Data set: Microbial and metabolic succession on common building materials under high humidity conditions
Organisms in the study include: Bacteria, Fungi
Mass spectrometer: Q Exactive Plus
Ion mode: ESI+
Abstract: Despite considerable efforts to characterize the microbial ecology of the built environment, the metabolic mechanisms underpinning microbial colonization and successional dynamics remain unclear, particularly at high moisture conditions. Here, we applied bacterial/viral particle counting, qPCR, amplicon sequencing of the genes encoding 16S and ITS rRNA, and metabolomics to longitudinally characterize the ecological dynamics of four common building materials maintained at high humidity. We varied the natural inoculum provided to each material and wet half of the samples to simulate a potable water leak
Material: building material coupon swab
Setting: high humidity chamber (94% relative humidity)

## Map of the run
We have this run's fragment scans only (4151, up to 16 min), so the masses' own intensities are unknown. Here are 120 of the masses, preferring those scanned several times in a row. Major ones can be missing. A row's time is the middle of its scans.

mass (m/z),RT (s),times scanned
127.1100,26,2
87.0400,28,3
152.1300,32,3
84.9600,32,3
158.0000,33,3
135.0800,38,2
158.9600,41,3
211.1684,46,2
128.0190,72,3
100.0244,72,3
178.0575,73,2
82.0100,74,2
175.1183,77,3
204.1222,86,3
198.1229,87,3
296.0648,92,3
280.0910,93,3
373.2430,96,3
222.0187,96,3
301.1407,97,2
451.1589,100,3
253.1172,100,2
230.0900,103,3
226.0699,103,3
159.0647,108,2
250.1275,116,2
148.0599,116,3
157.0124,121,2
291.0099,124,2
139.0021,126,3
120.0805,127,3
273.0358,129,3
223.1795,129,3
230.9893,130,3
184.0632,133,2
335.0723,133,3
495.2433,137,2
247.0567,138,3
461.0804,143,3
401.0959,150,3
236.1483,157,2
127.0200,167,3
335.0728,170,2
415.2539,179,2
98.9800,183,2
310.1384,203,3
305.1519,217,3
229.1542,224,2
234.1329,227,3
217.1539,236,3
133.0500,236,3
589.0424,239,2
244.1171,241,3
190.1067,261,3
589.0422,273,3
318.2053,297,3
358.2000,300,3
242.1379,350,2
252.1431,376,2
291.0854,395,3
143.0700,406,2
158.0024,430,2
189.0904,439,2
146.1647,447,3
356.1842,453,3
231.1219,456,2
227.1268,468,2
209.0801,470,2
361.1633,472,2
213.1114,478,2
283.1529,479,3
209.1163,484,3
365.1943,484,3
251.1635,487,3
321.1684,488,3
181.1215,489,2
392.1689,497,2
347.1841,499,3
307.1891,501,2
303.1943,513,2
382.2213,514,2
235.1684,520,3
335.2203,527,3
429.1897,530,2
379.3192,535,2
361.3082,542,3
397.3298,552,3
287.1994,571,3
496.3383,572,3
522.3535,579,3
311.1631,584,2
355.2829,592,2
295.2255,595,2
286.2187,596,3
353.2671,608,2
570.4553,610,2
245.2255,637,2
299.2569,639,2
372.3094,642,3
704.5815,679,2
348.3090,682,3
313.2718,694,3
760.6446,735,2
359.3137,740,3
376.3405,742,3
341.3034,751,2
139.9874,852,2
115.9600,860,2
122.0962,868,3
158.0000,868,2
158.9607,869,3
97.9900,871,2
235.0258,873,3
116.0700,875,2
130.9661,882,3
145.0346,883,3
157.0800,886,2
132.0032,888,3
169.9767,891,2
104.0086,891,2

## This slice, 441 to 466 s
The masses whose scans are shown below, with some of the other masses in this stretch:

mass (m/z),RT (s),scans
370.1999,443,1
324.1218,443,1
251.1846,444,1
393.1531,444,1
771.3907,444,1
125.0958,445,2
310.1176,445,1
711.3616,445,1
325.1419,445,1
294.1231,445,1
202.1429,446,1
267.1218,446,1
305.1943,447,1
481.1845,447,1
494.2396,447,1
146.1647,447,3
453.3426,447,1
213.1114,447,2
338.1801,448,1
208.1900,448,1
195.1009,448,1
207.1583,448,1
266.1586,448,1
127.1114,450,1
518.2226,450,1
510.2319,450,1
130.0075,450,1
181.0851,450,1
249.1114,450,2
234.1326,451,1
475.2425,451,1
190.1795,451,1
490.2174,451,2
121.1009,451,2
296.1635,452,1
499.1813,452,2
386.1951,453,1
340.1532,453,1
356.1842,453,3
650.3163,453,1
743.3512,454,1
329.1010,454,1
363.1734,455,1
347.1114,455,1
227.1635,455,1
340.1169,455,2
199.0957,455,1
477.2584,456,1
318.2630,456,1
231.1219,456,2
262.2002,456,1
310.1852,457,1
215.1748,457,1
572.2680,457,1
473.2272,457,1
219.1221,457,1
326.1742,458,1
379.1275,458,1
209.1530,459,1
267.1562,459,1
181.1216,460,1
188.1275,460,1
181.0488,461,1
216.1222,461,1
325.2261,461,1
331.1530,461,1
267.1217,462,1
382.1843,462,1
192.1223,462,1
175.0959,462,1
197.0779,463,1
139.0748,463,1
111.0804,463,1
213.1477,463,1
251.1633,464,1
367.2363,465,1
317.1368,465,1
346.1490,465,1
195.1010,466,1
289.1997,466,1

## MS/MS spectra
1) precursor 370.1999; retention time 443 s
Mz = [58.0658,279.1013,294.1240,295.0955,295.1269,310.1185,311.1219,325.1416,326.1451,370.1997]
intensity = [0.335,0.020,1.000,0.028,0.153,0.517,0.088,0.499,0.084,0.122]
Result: Likely formula C22H28NO4 ([M]+, ion C22H28NO4+). Likely class: 6,6a-secoaporphines.
Candidates, with the chance of each:
  COc1cc2ccc3c(CCN(C)C)cc(OC)c(OC)c3c2cc1OC as [M+H]+ (7%)
  N-Methylglaucine, COc1cc2c(cc1OC)-c1c(OC)c(OC)cc3c1C(C2)[N+](C)(C)CC3 as [M]+ (6%)
  O,O'-Dimethylmagnoflorine, COc1ccc2c(c1OC)-c1c(OC)c(OC)cc3c1C(C2)[N+](C)(C)CC3 as [M]+ (4%)
  not listed (83%)
Annotated peaks:
  m/z 58.0658 C3H8N+
  m/z 294.1240 C19H18O3+•
  m/z 310.1185 C19H18O4+•
  m/z 370.1997 precursor

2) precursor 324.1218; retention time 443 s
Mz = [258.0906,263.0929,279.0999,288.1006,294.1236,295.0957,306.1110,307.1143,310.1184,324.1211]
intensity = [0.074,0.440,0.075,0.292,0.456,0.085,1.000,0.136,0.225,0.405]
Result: The ion is C19H18NO4+.
Annotated peaks:
  m/z 258.0906 C18H12NO+
  m/z 263.0929 C17H13NO2+•
  m/z 288.1006 C19H14NO2+
  m/z 295.0957 C18H15O4+
  m/z 306.1110 C19H16NO3+
  m/z 324.1211 precursor

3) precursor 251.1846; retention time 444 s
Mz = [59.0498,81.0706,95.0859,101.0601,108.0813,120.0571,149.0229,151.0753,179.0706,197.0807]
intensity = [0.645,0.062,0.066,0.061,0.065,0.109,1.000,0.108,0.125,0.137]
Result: Best ion formula, uncertain: C12H27O5+. This scan alone may not settle the call. Much of the strong signal is not assigned to this ion.

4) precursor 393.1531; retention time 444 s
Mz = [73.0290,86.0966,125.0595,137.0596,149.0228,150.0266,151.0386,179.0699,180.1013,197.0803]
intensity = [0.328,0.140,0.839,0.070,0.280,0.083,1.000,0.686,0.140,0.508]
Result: The ion at 197.0803 would be the monomer if this is a proton-bound dimer. Small ions: 125.0595 C7H9O2+, 86.0966 C5H12N+, 73.0290 C3H5O2+. Formula: undetermined. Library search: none.

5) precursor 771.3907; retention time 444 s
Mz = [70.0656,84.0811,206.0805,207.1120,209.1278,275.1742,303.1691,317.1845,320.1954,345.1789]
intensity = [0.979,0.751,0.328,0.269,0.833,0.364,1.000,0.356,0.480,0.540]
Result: Small ions: 84.0811 C5H10N+, 70.0656 C4H8N+. Formula: undetermined. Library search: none.

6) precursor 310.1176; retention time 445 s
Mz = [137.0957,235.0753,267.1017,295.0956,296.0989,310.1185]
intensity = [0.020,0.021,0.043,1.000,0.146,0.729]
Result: Precursor ion composition C17H16N3O3+; no structure assigned.
Annotated peaks:
  m/z 295.0956 C16H13N3O3+•
  m/z 310.1185 precursor

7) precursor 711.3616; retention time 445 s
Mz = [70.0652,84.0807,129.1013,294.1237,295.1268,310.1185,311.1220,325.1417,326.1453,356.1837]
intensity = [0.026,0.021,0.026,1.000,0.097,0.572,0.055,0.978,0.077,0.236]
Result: [2M+H]+ of C21H25NO4; best candidate, uncertain: Glaucine, COc1cc2c(cc1OC)-c1c(OC)c(OC)cc3c1C(C2)N(C)CC3. This ion alone may not settle the call.
Annotated peaks:
  m/z 294.1237 C19H18O3+•
  m/z 310.1185 C19H18O4+•
  m/z 325.1417 C20H21O4+
  m/z 356.1837 C21H26NO4+

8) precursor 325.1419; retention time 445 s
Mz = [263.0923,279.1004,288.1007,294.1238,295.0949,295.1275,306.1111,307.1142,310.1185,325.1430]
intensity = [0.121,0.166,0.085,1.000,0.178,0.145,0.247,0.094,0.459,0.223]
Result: Likely formula C20H20O4 ([M+H]+, ion C20H21O4+).
Annotated peaks:
  m/z 279.1004 C18H15O3+
  m/z 294.1238 C19H18O3+•
  m/z 295.0949 C18H15O4+
  m/z 310.1185 C19H18O4+•
  m/z 325.1430 precursor

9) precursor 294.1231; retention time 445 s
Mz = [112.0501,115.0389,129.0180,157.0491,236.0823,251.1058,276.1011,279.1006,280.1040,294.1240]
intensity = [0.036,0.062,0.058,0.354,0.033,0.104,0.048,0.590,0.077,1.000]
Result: Best ion formula, uncertain: C17H16N3O2+.

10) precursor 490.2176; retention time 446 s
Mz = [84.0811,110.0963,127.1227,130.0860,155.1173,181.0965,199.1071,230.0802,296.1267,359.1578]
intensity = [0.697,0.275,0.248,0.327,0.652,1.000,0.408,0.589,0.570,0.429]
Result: Small ions: 130.0860 C6H12NO2+, 127.1227 C7H15N2+, 110.0963 C7H12N+, 84.0811 C5H10N+. Formula: undetermined. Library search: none.

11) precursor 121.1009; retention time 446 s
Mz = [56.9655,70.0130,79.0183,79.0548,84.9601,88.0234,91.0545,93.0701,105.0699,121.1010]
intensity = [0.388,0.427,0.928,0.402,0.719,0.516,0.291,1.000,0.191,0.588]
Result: The ion is C9H13+. This scan alone may not settle the call.

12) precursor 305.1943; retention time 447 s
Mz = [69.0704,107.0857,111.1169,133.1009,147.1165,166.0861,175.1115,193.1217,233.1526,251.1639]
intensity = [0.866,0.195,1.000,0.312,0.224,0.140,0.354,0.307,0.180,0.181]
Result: Neutral losses: 3 H2O to 251.1639. Small ions: 147.1165 C11H15+, 133.1009 C10H13+, 111.1169 C8H15+, 107.0857 C8H11+, 69.0704 C5H9+. Formula: undetermined. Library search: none.

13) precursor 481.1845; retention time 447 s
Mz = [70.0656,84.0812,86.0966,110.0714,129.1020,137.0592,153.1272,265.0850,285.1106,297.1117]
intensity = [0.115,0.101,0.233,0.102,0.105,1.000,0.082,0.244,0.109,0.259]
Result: Small ions: 153.1272 C10H17O+, 129.1020 C6H13N2O+, 86.0966 C5H12N+, 84.0812 C5H10N+, 70.0656 C4H8N+. Formula: undetermined. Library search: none.

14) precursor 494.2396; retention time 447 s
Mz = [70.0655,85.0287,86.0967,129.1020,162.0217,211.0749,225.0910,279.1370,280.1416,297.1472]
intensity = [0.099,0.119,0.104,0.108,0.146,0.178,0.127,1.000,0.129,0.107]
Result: Likely formula C25H32O9 ([M+NH4]+, ion C25H36NO9+). Much of the strong signal is not assigned to this ion.

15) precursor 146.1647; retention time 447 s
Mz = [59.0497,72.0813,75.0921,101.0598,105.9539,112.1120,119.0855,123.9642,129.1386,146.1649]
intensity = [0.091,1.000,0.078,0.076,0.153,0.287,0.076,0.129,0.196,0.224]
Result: Likely formula C7H19N3 ([M+H]+, ion C7H20N3+). Likely class: Organonitrogen compounds.
Candidates for C7H19N3 [M+H]+, with the chance of each:
  spermidine, NCCCCNCCCN (22%)
  not listed (78%)
Annotated peaks:
  m/z 72.0813 C4H10N+
  m/z 75.0921 C3H11N2+
  m/z 129.1386 C7H17N2+
  m/z 146.1649 precursor

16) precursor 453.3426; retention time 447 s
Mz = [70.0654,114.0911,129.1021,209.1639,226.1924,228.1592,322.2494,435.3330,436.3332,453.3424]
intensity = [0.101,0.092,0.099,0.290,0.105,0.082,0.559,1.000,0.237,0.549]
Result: [M+H]+ of C24H44N4O4; best candidate, uncertain: O=C1CCCCCNC(=O)CCCCCNC(=O)CCCCCNC(=O)CCCCCN1.
Candidates for C24H44N4O4 [M+H]+, with the chance of each:
  O=C1CCCCCNC(=O)CCCCCNC(=O)CCCCCNC(=O)CCCCCN1 (63%)
  not listed (37%)
Annotated peaks:
  m/z 70.0654 C4H8N+
  m/z 114.0911 C6H12NO+
  m/z 129.1021 C6H13N2O+
  m/z 209.1639 C12H21N2O+
  m/z 228.1592 C12H22NO3+
  m/z 322.2494 C18H32N3O2+
  m/z 435.3330 C24H43N4O3+
  m/z 453.3424 precursor

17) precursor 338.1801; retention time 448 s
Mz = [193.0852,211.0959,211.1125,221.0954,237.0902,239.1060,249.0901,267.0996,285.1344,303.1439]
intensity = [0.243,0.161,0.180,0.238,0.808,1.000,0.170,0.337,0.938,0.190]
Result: The ion is C14H28NO8+. Much of the strong signal is not assigned to this ion.

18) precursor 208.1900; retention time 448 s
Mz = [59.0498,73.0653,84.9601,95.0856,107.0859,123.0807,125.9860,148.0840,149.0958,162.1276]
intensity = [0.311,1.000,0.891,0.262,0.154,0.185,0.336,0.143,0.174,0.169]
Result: Best ion formula, uncertain: C10H26NO3+. This scan alone may not settle the call. Much of the strong signal is not assigned to this ion.

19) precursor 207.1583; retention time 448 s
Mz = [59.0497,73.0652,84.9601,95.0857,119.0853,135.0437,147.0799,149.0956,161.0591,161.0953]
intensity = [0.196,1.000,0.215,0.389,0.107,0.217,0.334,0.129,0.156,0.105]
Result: Likely formula C10H22O4 ([M+H]+, ion C10H23O4+).
Candidates for C10H22O4 [M+H]+, with the chance of each:
  COCC(C)OCC(C)OCC(C)O (14%)
  COC(CCCCCC(O)CO)OC (in silico) (3%)
  not listed (83%)
Annotated peaks:
  m/z 59.0497 C3H7O+
  m/z 73.0652 C4H9O+
  m/z 95.0857 C7H11+
  m/z 119.0853 C9H11+

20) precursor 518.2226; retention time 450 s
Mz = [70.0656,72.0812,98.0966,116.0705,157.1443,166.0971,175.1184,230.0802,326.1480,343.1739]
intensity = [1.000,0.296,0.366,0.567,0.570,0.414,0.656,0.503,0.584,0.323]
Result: Small ions: 166.0971 C8H12N3O+, 157.1443 C7H17N4+, 116.0705 C5H10NO2+, 98.0966 C6H12N+, 72.0812 C4H10N+, 70.0656 C4H8N+. Formula: undetermined. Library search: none.

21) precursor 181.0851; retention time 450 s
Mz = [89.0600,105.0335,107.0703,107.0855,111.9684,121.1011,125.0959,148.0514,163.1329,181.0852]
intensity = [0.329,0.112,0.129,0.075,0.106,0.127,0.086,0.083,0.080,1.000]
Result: The ion is C10H13O3+.
Annotated peaks:
  m/z 89.0600 C4H9O2+
  m/z 105.0335 C7H5O+
  m/z 107.0855 C8H11+
  m/z 125.0959 C8H13O+
  m/z 148.0514 C9H8O2+•
  m/z 181.0852 precursor

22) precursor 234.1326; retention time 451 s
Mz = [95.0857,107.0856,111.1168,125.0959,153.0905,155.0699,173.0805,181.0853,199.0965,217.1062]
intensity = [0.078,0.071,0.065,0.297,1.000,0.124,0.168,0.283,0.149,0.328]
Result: The ion is C10H20NO5+.
Annotated peaks:
  m/z 95.0857 C7H11+
  m/z 107.0856 C8H11+
  m/z 111.1168 C8H15+
  m/z 125.0959 C8H13O+
  m/z 153.0905 C9H13O2+
  m/z 155.0699 C8H11O3+
  m/z 173.0805 C8H13O4+
  m/z 181.0853 C10H13O3+
  m/z 199.0965 C10H15O4+
  m/z 217.1062 C10H17O5+

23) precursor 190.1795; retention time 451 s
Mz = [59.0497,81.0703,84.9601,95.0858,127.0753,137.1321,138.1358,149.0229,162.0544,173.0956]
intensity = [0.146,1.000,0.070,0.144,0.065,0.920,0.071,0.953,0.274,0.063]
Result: Likely formula C10H20O2 ([M+NH4]+, ion C10H24NO2+).
Candidates for C10H20O2 [M+NH4]+, with the chance of each:
  Terpin, CC1(O)CCC(C(C)(C)O)CC1 (47%)
  P-Menthane-3,8-diol, CC1CCC(C(C)(C)O)C(O)C1 (18%)
  hydroxymenthol, CC(C)C1CC(O)C(C)CC1O (8%)
  2-(2-hydroxypropan-2-yl)-1-methylcyclohexan-1-ol, CC(C)(O)C1CCCCC1(C)O (6%)
  not listed (21%)
Annotated peaks:
  m/z 59.0497 C3H7O+
  m/z 81.0703 C6H9+
  m/z 95.0858 C7H11+
  m/z 137.1321 C10H17+

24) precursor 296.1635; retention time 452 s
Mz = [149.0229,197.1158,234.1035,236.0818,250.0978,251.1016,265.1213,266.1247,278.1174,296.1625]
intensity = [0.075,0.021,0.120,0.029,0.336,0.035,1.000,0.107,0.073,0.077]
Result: Nuciferine, C19H21NO2, [M+H]+, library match (level 2). SMILES C12Cc3ccccc3-c3c(OC)c(OC)cc(c31)CCN2C Stereochemistry is not determined. Compound class: Alkaloids and derivatives > Aporphines.
Annotated peaks:
  m/z 234.1035 C17H14O+•
  m/z 250.0978 C17H14O2+•
  m/z 265.1213 C18H17O2+
  m/z 296.1625 precursor

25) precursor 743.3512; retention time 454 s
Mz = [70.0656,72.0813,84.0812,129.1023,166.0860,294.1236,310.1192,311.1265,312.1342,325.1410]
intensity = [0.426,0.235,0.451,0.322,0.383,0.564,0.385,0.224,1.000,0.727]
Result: Small ions: 129.1023 C6H13N2O+, 84.0812 C5H10N+, 72.0813 C4H10N+, 70.0656 C4H8N+. Formula: undetermined. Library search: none.

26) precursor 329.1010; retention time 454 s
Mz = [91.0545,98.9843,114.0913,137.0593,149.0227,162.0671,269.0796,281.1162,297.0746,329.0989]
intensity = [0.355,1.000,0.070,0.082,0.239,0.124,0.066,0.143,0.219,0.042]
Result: The ion is C18H17O6+. This ion alone may not settle the call.

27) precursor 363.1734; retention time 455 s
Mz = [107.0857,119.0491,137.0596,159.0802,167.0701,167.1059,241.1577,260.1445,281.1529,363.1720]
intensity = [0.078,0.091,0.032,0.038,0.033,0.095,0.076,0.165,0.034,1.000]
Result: Small ions: 107.0857 C8H11+. Formula candidates: C19H27N2O3S+ 0.15. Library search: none.

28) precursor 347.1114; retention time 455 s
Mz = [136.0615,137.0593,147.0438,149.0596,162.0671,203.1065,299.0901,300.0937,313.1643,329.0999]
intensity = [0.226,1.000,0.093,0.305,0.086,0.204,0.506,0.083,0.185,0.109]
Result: The ion is C18H19O7+.
Annotated peaks:
  m/z 137.0593 C8H9O2+
  m/z 147.0438 C9H7O2+
  m/z 149.0596 C9H9O2+
  m/z 203.1065 C13H15O2+
  m/z 299.0901 C17H15O5+

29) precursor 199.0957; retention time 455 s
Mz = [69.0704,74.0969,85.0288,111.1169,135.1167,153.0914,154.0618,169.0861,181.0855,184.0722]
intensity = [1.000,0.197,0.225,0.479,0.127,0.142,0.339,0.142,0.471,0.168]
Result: Likely formula C10H14O4 ([M+H]+, ion C10H15O4+).
Annotated peaks:
  m/z 69.0704 C5H9+
  m/z 85.0288 C4H5O2+
  m/z 111.1169 C8H15+
  m/z 153.0914 C9H13O2+
  m/z 154.0618 C8H10O3+•
  m/z 169.0861 C9H13O3+
  m/z 181.0855 C10H13O3+

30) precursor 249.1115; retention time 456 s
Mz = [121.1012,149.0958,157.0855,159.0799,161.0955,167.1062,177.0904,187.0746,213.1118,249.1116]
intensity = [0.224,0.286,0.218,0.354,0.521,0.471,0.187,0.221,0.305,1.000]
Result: The ion is C14H17O4+.
Annotated peaks:
  m/z 121.1012 C9H13+
  m/z 149.0958 C10H13O+
  m/z 157.0855 C8H13O3+
  m/z 159.0799 C11H11O+
  m/z 161.0955 C11H13O+
  m/z 167.1062 C10H15O2+
  m/z 177.0904 C11H13O2+
  m/z 187.0746 C12H11O2+
  m/z 249.1116 precursor

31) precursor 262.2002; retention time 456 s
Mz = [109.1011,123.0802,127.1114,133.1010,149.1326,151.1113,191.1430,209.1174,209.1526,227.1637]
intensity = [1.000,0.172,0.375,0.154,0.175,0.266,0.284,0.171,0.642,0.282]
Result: Likely formula C13H24O4 ([M+NH4]+, ion C13H28NO4+).
Annotated peaks:
  m/z 109.1011 C8H13+
  m/z 123.0802 C8H11O+
  m/z 127.1114 C8H15O+
  m/z 133.1010 C10H13+
  m/z 149.1326 C11H17+
  m/z 151.1113 C10H15O+
  m/z 191.1430 C13H19O+
  m/z 209.1526 C13H21O2+
  m/z 227.1637 C13H23O3+

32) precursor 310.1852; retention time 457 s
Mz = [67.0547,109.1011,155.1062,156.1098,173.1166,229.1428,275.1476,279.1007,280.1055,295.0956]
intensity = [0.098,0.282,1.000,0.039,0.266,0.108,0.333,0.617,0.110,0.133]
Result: Tentatively the lipid MG 10:1;O3 (C13H24O7, [M+NH4]+).
Annotated peaks:
  m/z 67.0547 C5H7+
  m/z 109.1011 C8H13+
  m/z 155.1062 C9H15O2+
  m/z 173.1166 C9H17O3+
  m/z 229.1428 C12H21O4+
  m/z 275.1476 C13H23O6+

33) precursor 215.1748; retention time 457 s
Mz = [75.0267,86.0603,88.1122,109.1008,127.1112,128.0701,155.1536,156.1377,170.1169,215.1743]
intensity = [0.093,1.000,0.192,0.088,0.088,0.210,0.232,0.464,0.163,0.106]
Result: The ion is C11H23N2O2+. Likely class: Carboxylic acids and derivatives.
Annotated peaks:
  m/z 86.0603 C4H8NO+
  m/z 88.1122 C5H14N+
  m/z 109.1008 C8H13+
  m/z 127.1112 C8H15O+
  m/z 128.0701 C6H10NO2+
  m/z 155.1536 C9H19N2+
  m/z 156.1377 C9H18NO+
  m/z 170.1169 C9H16NO2+
  m/z 215.1743 precursor

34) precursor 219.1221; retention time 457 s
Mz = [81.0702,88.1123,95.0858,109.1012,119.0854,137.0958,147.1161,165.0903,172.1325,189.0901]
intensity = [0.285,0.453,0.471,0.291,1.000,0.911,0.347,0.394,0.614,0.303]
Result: The ion is C10H19O5+.
Annotated peaks:
  m/z 81.0702 C6H9+
  m/z 95.0858 C7H11+
  m/z 109.1012 C8H13+
  m/z 119.0854 C9H11+
  m/z 137.0958 C9H13O+
  m/z 165.0903 C10H13O2+

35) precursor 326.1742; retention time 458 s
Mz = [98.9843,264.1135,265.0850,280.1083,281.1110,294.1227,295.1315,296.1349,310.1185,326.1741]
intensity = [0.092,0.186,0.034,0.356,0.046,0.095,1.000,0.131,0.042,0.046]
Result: The ion is C20H24NO3+.
Annotated peaks:
  m/z 264.1135 C18H16O2+•
  m/z 280.1083 C18H16O3+•
  m/z 295.1315 C19H19O3+
  m/z 326.1741 precursor

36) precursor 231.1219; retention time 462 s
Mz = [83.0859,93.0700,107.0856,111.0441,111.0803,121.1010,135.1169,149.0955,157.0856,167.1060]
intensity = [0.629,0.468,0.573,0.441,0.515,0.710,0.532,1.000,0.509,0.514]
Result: The ion is C11H19O5+.
Annotated peaks:
  m/z 83.0859 C6H11+
  m/z 93.0700 C7H9+
  m/z 107.0856 C8H11+
  m/z 111.0441 C6H7O2+
  m/z 111.0803 C7H11O+
  m/z 121.1010 C9H13+
  m/z 135.1169 C10H15+
  m/z 149.0955 C10H13O+
  m/z 157.0856 C8H13O3+
  m/z 167.1060 C10H15O2+

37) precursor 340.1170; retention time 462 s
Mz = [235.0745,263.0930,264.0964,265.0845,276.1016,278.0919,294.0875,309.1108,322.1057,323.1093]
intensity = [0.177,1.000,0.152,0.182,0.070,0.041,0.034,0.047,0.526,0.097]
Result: Likely formula C19H17NO5 ([M+H]+, ion C19H18NO5+).
Candidates for C19H17NO5 [M+H]+, with the chance of each:
  COC(=O)N1CCc2cc3c(c4c2C1C(O)c1ccccc1-4)OCO3 (in silico) (11%)
  COc1ccc2c(c1)C(O)C1c3c(cc4c(c3-2)OCO4)CCN1C=O (in silico) (3%)
  not listed (86%)
Annotated peaks:
  m/z 235.0745 C16H11O2+
  m/z 263.0930 C17H13NO2+•
  m/z 265.0845 C17H13O3+
  m/z 276.1016 C18H14NO2+
  m/z 322.1057 C19H16NO4+

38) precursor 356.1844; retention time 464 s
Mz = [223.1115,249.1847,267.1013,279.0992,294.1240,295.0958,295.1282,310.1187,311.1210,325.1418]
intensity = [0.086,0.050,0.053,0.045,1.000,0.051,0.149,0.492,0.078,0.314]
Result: C21H25NO4, seen as [M+H]+. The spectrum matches Glaucine, COc1cc2c(cc1OC)-c1c(OC)c(OC)cc3c1C(C2)N(C)CC3 (MSI level 2). Belongs to Aporphines.
Annotated peaks:
  m/z 294.1240 C19H18O3+•
  m/z 310.1187 C19H18O4+•
  m/z 325.1418 C20H21O4+

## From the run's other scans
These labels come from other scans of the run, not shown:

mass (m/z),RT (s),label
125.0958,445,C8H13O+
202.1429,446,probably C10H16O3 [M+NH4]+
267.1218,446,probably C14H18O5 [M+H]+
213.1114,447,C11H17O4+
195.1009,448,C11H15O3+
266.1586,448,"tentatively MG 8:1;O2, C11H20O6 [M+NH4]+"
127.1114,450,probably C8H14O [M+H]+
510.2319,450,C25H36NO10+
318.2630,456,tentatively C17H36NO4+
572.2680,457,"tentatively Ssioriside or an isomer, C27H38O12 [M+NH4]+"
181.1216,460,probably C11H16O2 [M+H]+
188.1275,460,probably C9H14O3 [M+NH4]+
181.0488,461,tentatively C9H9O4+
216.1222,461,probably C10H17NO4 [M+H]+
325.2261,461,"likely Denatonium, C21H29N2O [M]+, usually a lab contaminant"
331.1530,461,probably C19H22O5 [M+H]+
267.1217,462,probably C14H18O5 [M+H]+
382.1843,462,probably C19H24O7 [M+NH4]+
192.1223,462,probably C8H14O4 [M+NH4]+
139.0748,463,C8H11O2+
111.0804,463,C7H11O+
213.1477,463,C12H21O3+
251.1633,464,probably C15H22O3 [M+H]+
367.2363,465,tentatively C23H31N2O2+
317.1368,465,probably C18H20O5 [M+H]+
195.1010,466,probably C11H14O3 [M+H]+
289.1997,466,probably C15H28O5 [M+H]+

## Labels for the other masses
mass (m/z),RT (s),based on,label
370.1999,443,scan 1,probably C22H28NO4 [M]+
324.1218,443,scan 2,C19H18NO4+
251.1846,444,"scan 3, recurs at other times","tentatively C12H27O5+ (the spectrum may be mixed) (perhaps background, or a peak's tail)"
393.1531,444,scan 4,unknown
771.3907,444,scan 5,unknown
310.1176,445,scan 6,C17H16N3O3+
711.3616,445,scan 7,"tentatively Glaucine, C21H25NO4 [2M+H]+"
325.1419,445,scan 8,probably C20H20O4 [M+H]+
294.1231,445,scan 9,tentatively C17H16N3O2+
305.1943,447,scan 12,unknown
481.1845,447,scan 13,unknown
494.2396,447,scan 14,probably C25H32O9 [M+NH4]+ (the spectrum may be mixed)
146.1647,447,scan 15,probably C7H19N3 [M+H]+
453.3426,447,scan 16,"tentatively O=C1CCCCCNC(=O)CCCCCNC(=O)CCCCCNC(=O)CCCCCN1, C24H44N4O4 [M+H]+, usually a lab contaminant"
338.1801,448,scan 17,probably C14H28NO8+ (the spectrum may be mixed)
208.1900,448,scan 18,tentatively C10H26NO3+ (the spectrum may be mixed)
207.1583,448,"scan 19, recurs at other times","probably C10H22O4 [M+H]+ (perhaps background, or a peak's tail)"
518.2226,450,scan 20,unknown
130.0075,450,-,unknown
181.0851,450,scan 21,C10H13O3+
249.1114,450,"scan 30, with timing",probably [M+H-H2O]+ of the molecule that gives 267.1218 (C14H18O5)
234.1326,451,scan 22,C10H20NO5+
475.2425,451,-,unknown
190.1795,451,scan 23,probably C10H20O2 [M+NH4]+
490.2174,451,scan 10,unknown
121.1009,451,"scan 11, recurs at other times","probably C9H13+ (perhaps background, or a peak's tail)"
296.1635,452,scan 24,"putatively Nuciferine, C19H21NO2 [M+H]+"
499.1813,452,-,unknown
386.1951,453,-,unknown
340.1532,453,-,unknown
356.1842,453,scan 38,"putatively Glaucine, C21H25NO4 [M+H]+"
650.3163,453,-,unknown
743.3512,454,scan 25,unknown
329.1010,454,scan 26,probably C18H17O6+
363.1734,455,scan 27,unknown
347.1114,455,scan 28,C18H19O7+
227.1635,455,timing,probably [M+H-H2O]+ of the molecule that gives 262.2002 (C13H24O4)
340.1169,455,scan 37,probably C19H17NO5 [M+H]+
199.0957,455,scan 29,probably C10H14O4 [M+H]+
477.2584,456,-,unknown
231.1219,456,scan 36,C11H19O5+
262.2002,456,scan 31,probably C13H24O4 [M+NH4]+
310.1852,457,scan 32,"tentatively MG 10:1;O3, C13H24O7 [M+NH4]+"
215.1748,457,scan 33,C11H23N2O2+
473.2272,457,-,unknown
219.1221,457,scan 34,C10H19O5+
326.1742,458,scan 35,C20H24NO3+
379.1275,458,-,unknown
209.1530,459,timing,probably [M+H-2H2O]+ of the molecule that gives 262.2002 (C13H24O4)
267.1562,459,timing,probably [M+Na]+ of the molecule that gives 262.2002 (C13H24O4)
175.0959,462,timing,probably [M+H]+ of the molecule that gives 192.1223 (C8H14O4)
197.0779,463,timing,probably [M+Na]+ of the molecule that gives 192.1223 (C8H14O4)
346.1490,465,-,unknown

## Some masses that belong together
- At 446 s, 2 masses probably come from one molecule, C14H18O5: 267.1218 [M+H]+ and 249.1114 [M+H-H2O]+.
- At 456 s, 4 masses probably come from one molecule, C13H24O4: 262.2002 [M+NH4]+, 267.1562 [M+Na]+, 227.1635 [M+H-H2O]+ and 209.1530 [M+H-2H2O]+.
- At 462 s, 3 masses probably come from one molecule, C8H14O4: 192.1223 [M+NH4]+, 175.0959 [M+H]+ and 197.0779 [M+Na]+.